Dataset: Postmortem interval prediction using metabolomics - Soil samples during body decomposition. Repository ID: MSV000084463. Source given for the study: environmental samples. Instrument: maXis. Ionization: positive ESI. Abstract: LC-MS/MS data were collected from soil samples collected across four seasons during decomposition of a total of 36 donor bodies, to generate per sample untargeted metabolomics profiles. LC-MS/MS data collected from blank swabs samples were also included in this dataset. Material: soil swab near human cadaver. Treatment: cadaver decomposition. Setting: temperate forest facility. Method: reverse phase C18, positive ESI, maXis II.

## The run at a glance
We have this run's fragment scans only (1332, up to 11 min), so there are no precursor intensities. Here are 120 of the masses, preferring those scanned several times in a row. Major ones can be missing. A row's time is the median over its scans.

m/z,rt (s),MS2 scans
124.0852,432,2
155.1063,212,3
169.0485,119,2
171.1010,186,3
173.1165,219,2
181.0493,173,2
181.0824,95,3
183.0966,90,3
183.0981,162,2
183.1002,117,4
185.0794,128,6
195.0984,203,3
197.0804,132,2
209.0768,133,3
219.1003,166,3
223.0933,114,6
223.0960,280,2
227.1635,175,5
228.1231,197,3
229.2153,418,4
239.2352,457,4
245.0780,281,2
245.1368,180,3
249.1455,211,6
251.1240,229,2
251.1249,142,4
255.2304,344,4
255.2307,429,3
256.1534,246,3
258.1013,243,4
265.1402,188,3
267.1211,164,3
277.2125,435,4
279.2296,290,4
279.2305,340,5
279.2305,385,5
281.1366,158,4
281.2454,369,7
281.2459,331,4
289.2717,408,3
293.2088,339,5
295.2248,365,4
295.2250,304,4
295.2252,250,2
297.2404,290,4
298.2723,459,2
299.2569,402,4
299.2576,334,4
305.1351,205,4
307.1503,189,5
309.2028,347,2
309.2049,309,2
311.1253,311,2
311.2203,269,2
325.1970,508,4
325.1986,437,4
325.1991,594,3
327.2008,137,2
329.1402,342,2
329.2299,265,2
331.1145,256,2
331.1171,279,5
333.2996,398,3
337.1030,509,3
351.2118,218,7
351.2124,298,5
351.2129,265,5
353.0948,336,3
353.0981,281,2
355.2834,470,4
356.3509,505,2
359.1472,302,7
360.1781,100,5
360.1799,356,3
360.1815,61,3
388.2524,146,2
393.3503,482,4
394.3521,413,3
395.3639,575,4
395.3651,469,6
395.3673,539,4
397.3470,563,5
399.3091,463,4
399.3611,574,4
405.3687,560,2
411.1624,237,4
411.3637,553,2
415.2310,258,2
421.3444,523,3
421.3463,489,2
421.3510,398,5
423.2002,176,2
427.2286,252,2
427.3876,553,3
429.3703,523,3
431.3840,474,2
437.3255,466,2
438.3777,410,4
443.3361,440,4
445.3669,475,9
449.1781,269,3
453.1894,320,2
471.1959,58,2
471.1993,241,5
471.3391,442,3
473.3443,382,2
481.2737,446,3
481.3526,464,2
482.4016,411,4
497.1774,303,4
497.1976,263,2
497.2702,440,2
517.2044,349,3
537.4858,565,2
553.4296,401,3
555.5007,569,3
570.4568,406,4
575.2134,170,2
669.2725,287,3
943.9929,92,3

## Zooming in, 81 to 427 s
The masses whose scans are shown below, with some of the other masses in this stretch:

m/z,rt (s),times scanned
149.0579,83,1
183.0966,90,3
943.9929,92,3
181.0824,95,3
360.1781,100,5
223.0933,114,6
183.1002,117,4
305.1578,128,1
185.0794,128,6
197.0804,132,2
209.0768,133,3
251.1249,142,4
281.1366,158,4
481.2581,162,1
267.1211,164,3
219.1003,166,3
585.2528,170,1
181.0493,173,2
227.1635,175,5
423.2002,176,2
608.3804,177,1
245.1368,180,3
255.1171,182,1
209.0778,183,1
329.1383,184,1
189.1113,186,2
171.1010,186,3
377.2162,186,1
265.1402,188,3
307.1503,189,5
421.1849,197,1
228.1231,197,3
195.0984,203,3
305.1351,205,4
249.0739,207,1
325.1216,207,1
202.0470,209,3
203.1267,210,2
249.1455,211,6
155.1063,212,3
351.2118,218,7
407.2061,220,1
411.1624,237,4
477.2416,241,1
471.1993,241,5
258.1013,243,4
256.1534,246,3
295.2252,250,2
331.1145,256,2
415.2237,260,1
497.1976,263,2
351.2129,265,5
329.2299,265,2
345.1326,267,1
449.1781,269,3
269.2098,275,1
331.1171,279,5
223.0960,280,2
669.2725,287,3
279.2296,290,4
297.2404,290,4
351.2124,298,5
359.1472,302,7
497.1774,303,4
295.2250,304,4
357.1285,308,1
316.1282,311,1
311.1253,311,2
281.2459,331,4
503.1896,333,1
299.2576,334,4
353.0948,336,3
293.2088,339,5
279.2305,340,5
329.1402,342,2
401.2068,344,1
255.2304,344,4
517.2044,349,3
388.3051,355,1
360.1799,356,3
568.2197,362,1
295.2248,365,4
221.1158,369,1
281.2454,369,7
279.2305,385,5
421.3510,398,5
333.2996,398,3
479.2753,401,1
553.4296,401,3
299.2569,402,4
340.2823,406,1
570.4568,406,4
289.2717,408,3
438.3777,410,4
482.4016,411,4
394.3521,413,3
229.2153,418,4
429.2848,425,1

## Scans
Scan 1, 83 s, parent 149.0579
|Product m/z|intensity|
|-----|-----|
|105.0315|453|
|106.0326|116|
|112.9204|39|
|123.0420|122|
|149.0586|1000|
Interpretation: Ion formula probably C9H9O2+. May be an in-source fragment.

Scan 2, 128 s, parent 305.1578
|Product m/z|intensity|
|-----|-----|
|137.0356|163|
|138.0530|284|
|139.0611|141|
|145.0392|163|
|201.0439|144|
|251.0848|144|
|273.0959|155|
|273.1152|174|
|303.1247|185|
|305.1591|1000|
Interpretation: Ion formula probably C12H26NaO7+. This ion alone may not settle the call.

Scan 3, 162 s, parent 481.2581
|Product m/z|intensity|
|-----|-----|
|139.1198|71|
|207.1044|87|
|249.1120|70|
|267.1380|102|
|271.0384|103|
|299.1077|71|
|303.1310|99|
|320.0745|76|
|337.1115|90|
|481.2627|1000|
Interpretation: The ion is C20H42NaO11+. This ion alone may not settle the call.

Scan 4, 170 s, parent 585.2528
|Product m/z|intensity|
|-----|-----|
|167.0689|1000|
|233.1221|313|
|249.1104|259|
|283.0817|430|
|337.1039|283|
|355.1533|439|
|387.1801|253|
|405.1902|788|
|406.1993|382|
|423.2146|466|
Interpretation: Precursor loses C6H12O6 to 405.1902.

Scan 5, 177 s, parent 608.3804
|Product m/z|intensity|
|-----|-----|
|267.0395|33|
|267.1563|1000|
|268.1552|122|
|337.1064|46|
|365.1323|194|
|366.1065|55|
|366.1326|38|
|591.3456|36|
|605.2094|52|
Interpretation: Tentatively HO-PEG13-OH, OCCOCCOCCOCCOCCOCCOCCOCCOCCOCCOCCOCCOCCO (C26H54O14, [M+NH4]+). Estimated probability 0.63.
Possible structures for C26H54O14 [M+NH4]+ (probability): HO-PEG13-OH, OCCOCCOCCOCCOCCOCCOCCOCCOCCOCCOCCOCCOCCO, p=63%; other, p=37%
Fragment ions: 267.1563: C15H23O4+; 268.1552: C14H22NO4+; 365.1323: C11H25O13+

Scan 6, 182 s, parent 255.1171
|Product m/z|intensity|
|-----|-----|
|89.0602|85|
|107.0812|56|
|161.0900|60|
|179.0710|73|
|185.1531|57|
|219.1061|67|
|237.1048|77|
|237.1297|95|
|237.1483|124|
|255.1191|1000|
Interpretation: The ion is C11H20NaO5+. This ion alone may not settle the call.

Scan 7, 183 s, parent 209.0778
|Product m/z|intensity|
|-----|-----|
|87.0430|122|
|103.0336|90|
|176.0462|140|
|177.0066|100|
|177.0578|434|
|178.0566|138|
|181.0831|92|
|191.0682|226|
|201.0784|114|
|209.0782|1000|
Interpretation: The ion is C11H13O4+. This scan alone may not settle the call.

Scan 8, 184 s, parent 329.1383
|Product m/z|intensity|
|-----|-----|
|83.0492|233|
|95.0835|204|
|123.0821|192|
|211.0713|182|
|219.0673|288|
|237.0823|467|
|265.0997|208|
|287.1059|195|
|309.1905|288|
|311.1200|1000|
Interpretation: The ion is C19H21O5+. This scan alone may not settle the call. Much of the strong signal is not assigned to this ion.

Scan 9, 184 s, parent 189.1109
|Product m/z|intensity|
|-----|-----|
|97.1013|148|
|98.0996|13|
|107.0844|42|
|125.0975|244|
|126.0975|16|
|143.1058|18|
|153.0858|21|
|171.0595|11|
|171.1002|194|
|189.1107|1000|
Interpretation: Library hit: Azelaic acid; C9H16O4; [M+H]+; C(=O)(O)CCCCCCCC(=O)O. Lipid shorthand: FA 9:1;O2. Isomers are not excluded.
Fragment ions: 97.1013: C7H13+ (loss of C2H4O4); 107.0844: C8H11+; 125.0975: C8H13O+ (loss of CH2O2 + H2O); 143.1058: C8H15O2+ (loss of CH2O2); 171.1002: C9H15O3+ (loss of H2O); 189.1107: C9H17O4+ precursor

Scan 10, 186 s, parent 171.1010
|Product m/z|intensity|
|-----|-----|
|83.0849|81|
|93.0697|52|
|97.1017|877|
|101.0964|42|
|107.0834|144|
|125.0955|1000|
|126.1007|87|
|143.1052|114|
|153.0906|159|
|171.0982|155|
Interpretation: Elutes with scan 9, and the two masses fit one molecule, C9H16O4, as [M+H]+ there and [M+H-H2O]+ here. That would make the ion C9H15O3+.
Fragment ions: 83.0849: C6H11+ (loss of C3H4O3); 93.0697: C7H9+ (loss of C2H6O3); 97.1017: C7H13+ (loss of C2H2O3); 101.0964: C6H13O+ (loss of C3H2O2); 125.0955: C8H13O+ (loss of CH2O2); 143.1052: C8H15O2+ (loss of CO); 153.0906: C9H13O2+ (loss of H2O)

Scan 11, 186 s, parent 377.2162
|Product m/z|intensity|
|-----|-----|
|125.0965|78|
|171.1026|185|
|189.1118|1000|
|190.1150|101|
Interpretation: Appears at about the same time as scan 9, and the two masses fit one molecule, C9H16O4, as [M+H]+ there and [2M+H]+ here. The ion is then C18H33O8+.
Fragment ions: 125.0965: C8H13O+; 171.1026: C9H15O3+; 189.1118: C9H17O4+ (loss of C9H16O4)

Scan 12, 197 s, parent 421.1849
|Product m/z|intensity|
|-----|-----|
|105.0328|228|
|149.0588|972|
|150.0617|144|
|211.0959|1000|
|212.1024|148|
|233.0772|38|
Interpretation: The ion is C22H29O8+. Estimated probability 1.00.
Fragment ions: 105.0328: C7H5O+; 149.0588: C9H9O2+; 211.0959: C11H15O4+

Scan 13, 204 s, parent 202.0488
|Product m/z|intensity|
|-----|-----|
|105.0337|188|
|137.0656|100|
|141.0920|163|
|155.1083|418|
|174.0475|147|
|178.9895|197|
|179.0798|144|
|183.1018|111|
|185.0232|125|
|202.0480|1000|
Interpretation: Precursor loses NH3 to 185.0232.

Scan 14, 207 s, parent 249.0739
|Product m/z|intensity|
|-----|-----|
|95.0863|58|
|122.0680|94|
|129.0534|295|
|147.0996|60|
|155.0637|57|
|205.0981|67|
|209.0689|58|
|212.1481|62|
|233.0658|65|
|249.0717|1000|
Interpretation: Low-mass fragments fit 95.0863 C7H11+.

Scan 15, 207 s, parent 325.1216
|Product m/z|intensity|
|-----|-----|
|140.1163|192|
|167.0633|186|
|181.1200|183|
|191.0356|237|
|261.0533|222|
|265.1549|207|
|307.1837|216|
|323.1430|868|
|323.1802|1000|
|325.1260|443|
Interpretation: Ion formula probably C15H21N2O4S+. The call may need more than this one scan. Much of the strong signal is not assigned to this ion.

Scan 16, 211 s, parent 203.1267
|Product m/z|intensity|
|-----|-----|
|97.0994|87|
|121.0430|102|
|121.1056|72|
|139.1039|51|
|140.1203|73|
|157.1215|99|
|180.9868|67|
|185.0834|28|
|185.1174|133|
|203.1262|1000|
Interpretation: Likely formula C10H18O4 ([M+H]+, ion C10H19O4+). Estimated probability 0.93.
Possible structures for C10H18O4 [M+H]+ (probability): Sebacic acid, O=C(O)CCCCCCCCC(=O)O, p=34%; other, p=66%
Fragment ions: 97.0994: C7H13+ (loss of C3H6O4); 157.1215: C9H17O2+ (loss of CH2O2); 185.1174: C10H17O3+ (loss of H2O); 203.1262: C10H19O4+ precursor

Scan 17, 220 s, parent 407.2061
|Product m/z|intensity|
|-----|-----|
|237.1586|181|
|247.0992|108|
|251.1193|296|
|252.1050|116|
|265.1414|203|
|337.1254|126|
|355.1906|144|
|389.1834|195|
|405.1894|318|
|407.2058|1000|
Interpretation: No annotation.

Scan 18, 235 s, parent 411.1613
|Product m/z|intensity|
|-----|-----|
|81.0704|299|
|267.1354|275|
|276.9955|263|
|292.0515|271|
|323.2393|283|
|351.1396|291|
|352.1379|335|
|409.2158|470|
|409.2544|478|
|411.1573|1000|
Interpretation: Ion formula probably C18H28NaO9+. The call may need more than this one scan. Much of the strong signal is not assigned to this ion.

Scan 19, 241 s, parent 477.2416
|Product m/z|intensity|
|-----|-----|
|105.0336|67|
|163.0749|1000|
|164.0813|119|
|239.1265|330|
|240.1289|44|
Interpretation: The ion is C26H37O8+. Estimated probability 0.99. Class: Benzene and substituted derivatives.
Fragment ions: 105.0336: C7H5O+; 163.0749: C10H11O2+; 239.1265: C13H19O4+

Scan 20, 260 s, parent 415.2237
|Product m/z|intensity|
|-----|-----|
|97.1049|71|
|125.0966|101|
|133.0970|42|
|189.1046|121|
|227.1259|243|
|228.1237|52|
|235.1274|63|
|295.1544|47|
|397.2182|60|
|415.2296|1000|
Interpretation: Not annotated.

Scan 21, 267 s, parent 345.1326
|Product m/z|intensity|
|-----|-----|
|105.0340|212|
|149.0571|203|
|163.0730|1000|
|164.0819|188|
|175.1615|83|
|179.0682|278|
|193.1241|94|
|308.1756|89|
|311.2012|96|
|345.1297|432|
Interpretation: Ion formula probably C19H21O6+.

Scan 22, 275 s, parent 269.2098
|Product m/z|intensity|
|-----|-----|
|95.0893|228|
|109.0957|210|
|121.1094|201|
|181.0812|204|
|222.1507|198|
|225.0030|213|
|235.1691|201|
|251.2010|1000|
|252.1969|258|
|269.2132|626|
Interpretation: Ion formula probably C16H29O3+. Much of the strong signal is not assigned to this ion.

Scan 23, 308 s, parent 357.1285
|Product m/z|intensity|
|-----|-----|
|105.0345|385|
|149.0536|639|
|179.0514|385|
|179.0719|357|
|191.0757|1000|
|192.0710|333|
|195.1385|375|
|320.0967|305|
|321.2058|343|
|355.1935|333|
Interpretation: Ion formula probably C20H21O6+. This scan alone may not settle the call. Much of the strong signal is not assigned to this ion.

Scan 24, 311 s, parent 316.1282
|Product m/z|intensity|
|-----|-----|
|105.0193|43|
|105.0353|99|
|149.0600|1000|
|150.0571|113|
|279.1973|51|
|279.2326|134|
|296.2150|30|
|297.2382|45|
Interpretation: Likely formula C16H17N3O4 ([M+H]+, ion C16H18N3O4+). Estimated probability 0.81.
Fragment ions: 105.0193: C3H5O4+; 105.0353: C7H5O+; 149.0600: C9H9O2+ (loss of C7H9N3O2)

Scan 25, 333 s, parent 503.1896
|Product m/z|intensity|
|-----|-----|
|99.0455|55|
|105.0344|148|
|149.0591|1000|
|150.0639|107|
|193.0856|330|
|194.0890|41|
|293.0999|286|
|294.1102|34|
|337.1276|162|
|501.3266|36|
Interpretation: Likely formula C26H30O10 ([M+H]+, ion C26H31O10+). Estimated probability 0.97. Class: Benzene and substituted derivatives.
Possible structures for C26H30O10 [M+H]+ (probability): O=C(CCC(=O)OCCOCCOC(=O)c1ccccc1)OCCOCCOC(=O)c1ccccc1 (in silico), p=22%; other, p=78%
Fragment ions: 99.0455: C5H7O2+; 105.0344: C7H5O+; 149.0591: C9H9O2+; 193.0856: C11H13O3+; 293.0999: C15H17O6+; 337.1276: C17H21O7+ (loss of C9H10O3)

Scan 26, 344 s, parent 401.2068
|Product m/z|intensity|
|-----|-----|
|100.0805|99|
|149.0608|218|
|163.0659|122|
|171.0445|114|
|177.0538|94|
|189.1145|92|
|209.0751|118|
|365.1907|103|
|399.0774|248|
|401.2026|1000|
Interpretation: Unassigned.

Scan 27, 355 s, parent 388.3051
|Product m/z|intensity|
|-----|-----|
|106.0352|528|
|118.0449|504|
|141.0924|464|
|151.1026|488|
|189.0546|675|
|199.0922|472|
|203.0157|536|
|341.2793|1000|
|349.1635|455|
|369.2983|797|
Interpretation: Unknown.

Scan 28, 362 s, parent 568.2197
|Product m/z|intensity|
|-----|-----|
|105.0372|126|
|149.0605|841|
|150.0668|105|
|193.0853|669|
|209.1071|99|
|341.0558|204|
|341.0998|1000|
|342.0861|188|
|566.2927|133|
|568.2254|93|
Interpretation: Ion formula probably C30H34NO10+. This scan alone may not settle the call. Estimated probability 0.84.
Fragment ions: 149.0605: C9H9O2+; 193.0853: C11H13O3+; 341.0998: C19H17O6+

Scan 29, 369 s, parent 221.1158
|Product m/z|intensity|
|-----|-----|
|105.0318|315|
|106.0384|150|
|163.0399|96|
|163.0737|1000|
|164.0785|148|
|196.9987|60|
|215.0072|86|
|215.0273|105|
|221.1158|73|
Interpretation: The ion is C13H17O3+. Estimated probability 0.99.
Fragment ions: 105.0318: C7H5O+ (loss of C6H12O2); 163.0399: C9H7O3+ (loss of C4H10); 163.0737: C10H11O2+ (loss of C3H6O); 221.1158: C13H17O3+ precursor

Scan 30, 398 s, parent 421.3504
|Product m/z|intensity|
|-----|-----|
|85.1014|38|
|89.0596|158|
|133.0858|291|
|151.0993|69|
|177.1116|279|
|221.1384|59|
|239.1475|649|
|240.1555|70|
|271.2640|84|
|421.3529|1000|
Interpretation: The ion is C23H49O6+. Estimated probability 0.99. Class: Organooxygen compounds. May be an in-source fragment.
Fragment ions: 85.1014: C6H13+; 239.1475: C10H23O6+ (loss of C13H26); 271.2640: C17H35O2+ (loss of C6H14O4); 421.3529: C23H49O6+ precursor

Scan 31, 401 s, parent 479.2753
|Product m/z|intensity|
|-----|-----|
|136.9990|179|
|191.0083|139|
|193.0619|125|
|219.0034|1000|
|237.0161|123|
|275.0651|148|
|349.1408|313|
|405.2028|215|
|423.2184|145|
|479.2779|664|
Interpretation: Formula candidates: C23H44O8P+ 0.36.

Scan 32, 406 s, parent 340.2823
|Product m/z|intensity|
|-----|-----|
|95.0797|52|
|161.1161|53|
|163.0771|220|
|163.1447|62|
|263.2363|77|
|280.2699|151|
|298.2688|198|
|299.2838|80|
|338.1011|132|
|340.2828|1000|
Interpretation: Ion formula probably C20H38NO3+. This scan alone may not settle the call.

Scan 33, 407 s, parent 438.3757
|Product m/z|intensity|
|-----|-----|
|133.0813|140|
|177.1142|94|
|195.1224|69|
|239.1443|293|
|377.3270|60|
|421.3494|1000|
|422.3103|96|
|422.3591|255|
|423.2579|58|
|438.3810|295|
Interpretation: Likely formula C23H48O6 ([M+NH4]+, ion C23H52NO6+). Estimated probability 0.91. Class: Organooxygen compounds.
Possible structures for C23H48O6 [M+NH4]+ (probability): 2-[2-[2-[2-(2-tridecoxyethoxy)ethoxy]ethoxy]ethoxy]ethanol, CCCCCCCCCCCCCOCCOCCOCCOCCOCCO, p=37%; CCCCCCCCCCC(C)COCCOCCOCCOCCOCCO (in silico), p=3%; other, p=60%
Fragment ions: 195.1224: C8H19O5+; 377.3270: C21H45O5+ (loss of C2H7NO); 421.3494: C23H49O6+ (loss of NH3); 438.3810: C23H52NO6+ precursor

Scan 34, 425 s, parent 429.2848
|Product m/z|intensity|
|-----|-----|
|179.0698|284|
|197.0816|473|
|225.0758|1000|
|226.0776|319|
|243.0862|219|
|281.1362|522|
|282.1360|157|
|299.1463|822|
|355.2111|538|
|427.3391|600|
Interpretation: Likely formula C23H40O7 ([M+H]+, ion C23H41O7+). Estimated probability 0.92.
Fragment ions: 179.0698: C10H11O3+; 197.0816: C10H13O4+; 225.0758: C11H13O5+; 243.0862: C11H15O6+ (loss of C12H26O); 299.1463: C15H23O6+ (loss of C8H18O); 355.2111: C19H31O6+ (loss of C4H10O)

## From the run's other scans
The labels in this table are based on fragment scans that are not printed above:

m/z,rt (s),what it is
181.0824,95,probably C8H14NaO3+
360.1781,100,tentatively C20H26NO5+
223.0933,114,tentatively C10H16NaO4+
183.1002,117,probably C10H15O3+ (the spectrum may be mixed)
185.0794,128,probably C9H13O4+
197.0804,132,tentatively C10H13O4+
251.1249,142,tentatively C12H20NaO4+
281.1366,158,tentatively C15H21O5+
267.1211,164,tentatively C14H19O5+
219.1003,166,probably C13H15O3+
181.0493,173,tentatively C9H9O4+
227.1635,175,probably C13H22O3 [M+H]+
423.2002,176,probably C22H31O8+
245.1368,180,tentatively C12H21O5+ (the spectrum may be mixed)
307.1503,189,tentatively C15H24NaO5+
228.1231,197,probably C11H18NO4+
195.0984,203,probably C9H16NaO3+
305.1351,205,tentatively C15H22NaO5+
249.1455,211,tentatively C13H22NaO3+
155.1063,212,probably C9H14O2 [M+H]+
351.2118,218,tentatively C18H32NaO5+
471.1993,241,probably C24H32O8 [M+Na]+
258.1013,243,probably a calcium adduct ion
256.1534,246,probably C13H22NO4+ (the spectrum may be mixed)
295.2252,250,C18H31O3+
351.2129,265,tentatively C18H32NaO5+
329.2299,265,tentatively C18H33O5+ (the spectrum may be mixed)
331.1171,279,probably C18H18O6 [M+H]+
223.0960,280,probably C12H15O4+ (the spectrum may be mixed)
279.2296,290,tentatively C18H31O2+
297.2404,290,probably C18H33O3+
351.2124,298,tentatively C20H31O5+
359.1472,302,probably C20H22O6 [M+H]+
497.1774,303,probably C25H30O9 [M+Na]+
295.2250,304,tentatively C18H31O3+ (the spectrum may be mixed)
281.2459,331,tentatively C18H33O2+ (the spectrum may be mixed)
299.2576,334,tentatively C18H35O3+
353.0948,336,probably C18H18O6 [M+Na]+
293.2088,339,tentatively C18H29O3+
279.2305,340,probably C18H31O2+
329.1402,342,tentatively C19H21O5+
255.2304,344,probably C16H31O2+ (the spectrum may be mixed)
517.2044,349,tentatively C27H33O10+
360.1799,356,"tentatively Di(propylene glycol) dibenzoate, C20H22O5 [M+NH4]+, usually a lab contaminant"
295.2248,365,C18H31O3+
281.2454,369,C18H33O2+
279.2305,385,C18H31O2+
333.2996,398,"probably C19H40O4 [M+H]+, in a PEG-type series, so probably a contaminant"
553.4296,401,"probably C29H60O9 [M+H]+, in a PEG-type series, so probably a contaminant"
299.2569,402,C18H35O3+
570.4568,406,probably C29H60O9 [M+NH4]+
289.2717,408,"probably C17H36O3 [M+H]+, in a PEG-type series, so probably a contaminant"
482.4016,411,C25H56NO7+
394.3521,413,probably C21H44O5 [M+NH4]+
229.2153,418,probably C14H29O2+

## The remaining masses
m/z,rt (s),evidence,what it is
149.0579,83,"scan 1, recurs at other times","tentatively C9H9O2+ (perhaps background, or a peak's tail)"
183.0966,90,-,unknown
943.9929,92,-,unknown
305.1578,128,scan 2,tentatively C12H26NaO7+
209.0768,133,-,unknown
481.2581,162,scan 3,probably C20H42NaO11+
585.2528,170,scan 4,unknown
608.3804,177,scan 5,"tentatively HO-PEG13-OH, C26H54O14 [M+NH4]+, usually a lab contaminant"
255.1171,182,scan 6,probably C11H20NaO5+
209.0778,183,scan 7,probably C11H13O4+
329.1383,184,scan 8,probably C19H21O5+ (the spectrum may be mixed)
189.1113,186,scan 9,"putatively Azelaic acid, C9H16O4 [M+H]+"
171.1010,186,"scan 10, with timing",probably [M+H-H2O]+ of the molecule that gives 189.1113 (putatively Azelaic acid)
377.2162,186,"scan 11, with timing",probably [2M+H]+ of the molecule that gives 189.1113 (putatively Azelaic acid)
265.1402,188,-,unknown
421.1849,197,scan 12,C22H29O8+
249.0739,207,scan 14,unknown
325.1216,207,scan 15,tentatively C15H21N2O4S+ (the spectrum may be mixed)
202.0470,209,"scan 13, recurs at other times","unknown (perhaps background, or a peak's tail)"
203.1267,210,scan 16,probably C10H18O4 [M+H]+
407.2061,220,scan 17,unknown
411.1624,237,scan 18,tentatively C18H28NaO9+ (the spectrum may be mixed)
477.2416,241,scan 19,C26H37O8+
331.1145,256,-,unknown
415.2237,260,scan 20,unknown
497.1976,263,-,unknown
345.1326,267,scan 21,tentatively C19H21O6+
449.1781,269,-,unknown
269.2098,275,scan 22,tentatively C16H29O3+ (the spectrum may be mixed)
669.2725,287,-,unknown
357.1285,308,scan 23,tentatively C20H21O6+ (the spectrum may be mixed)
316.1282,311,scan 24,probably C16H17N3O4 [M+H]+
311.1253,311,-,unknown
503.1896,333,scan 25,probably C26H30O10 [M+H]+
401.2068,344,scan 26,unknown
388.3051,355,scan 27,unknown
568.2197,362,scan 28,tentatively C30H34NO10+
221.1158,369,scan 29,C13H17O3+
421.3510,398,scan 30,"C23H49O6+, in a PEG-type series, so probably a contaminant"
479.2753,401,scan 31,unknown
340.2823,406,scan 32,tentatively C20H38NO3+
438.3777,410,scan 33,probably C23H48O6 [M+NH4]+
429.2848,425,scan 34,probably C23H40O7 [M+H]+

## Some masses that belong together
- At 186 s, 3 masses probably come from one molecule, putatively Azelaic acid (C9H16O4): 189.1113 [M+H]+, 171.1010 [M+H-H2O]+ and 377.2162 [2M+H]+.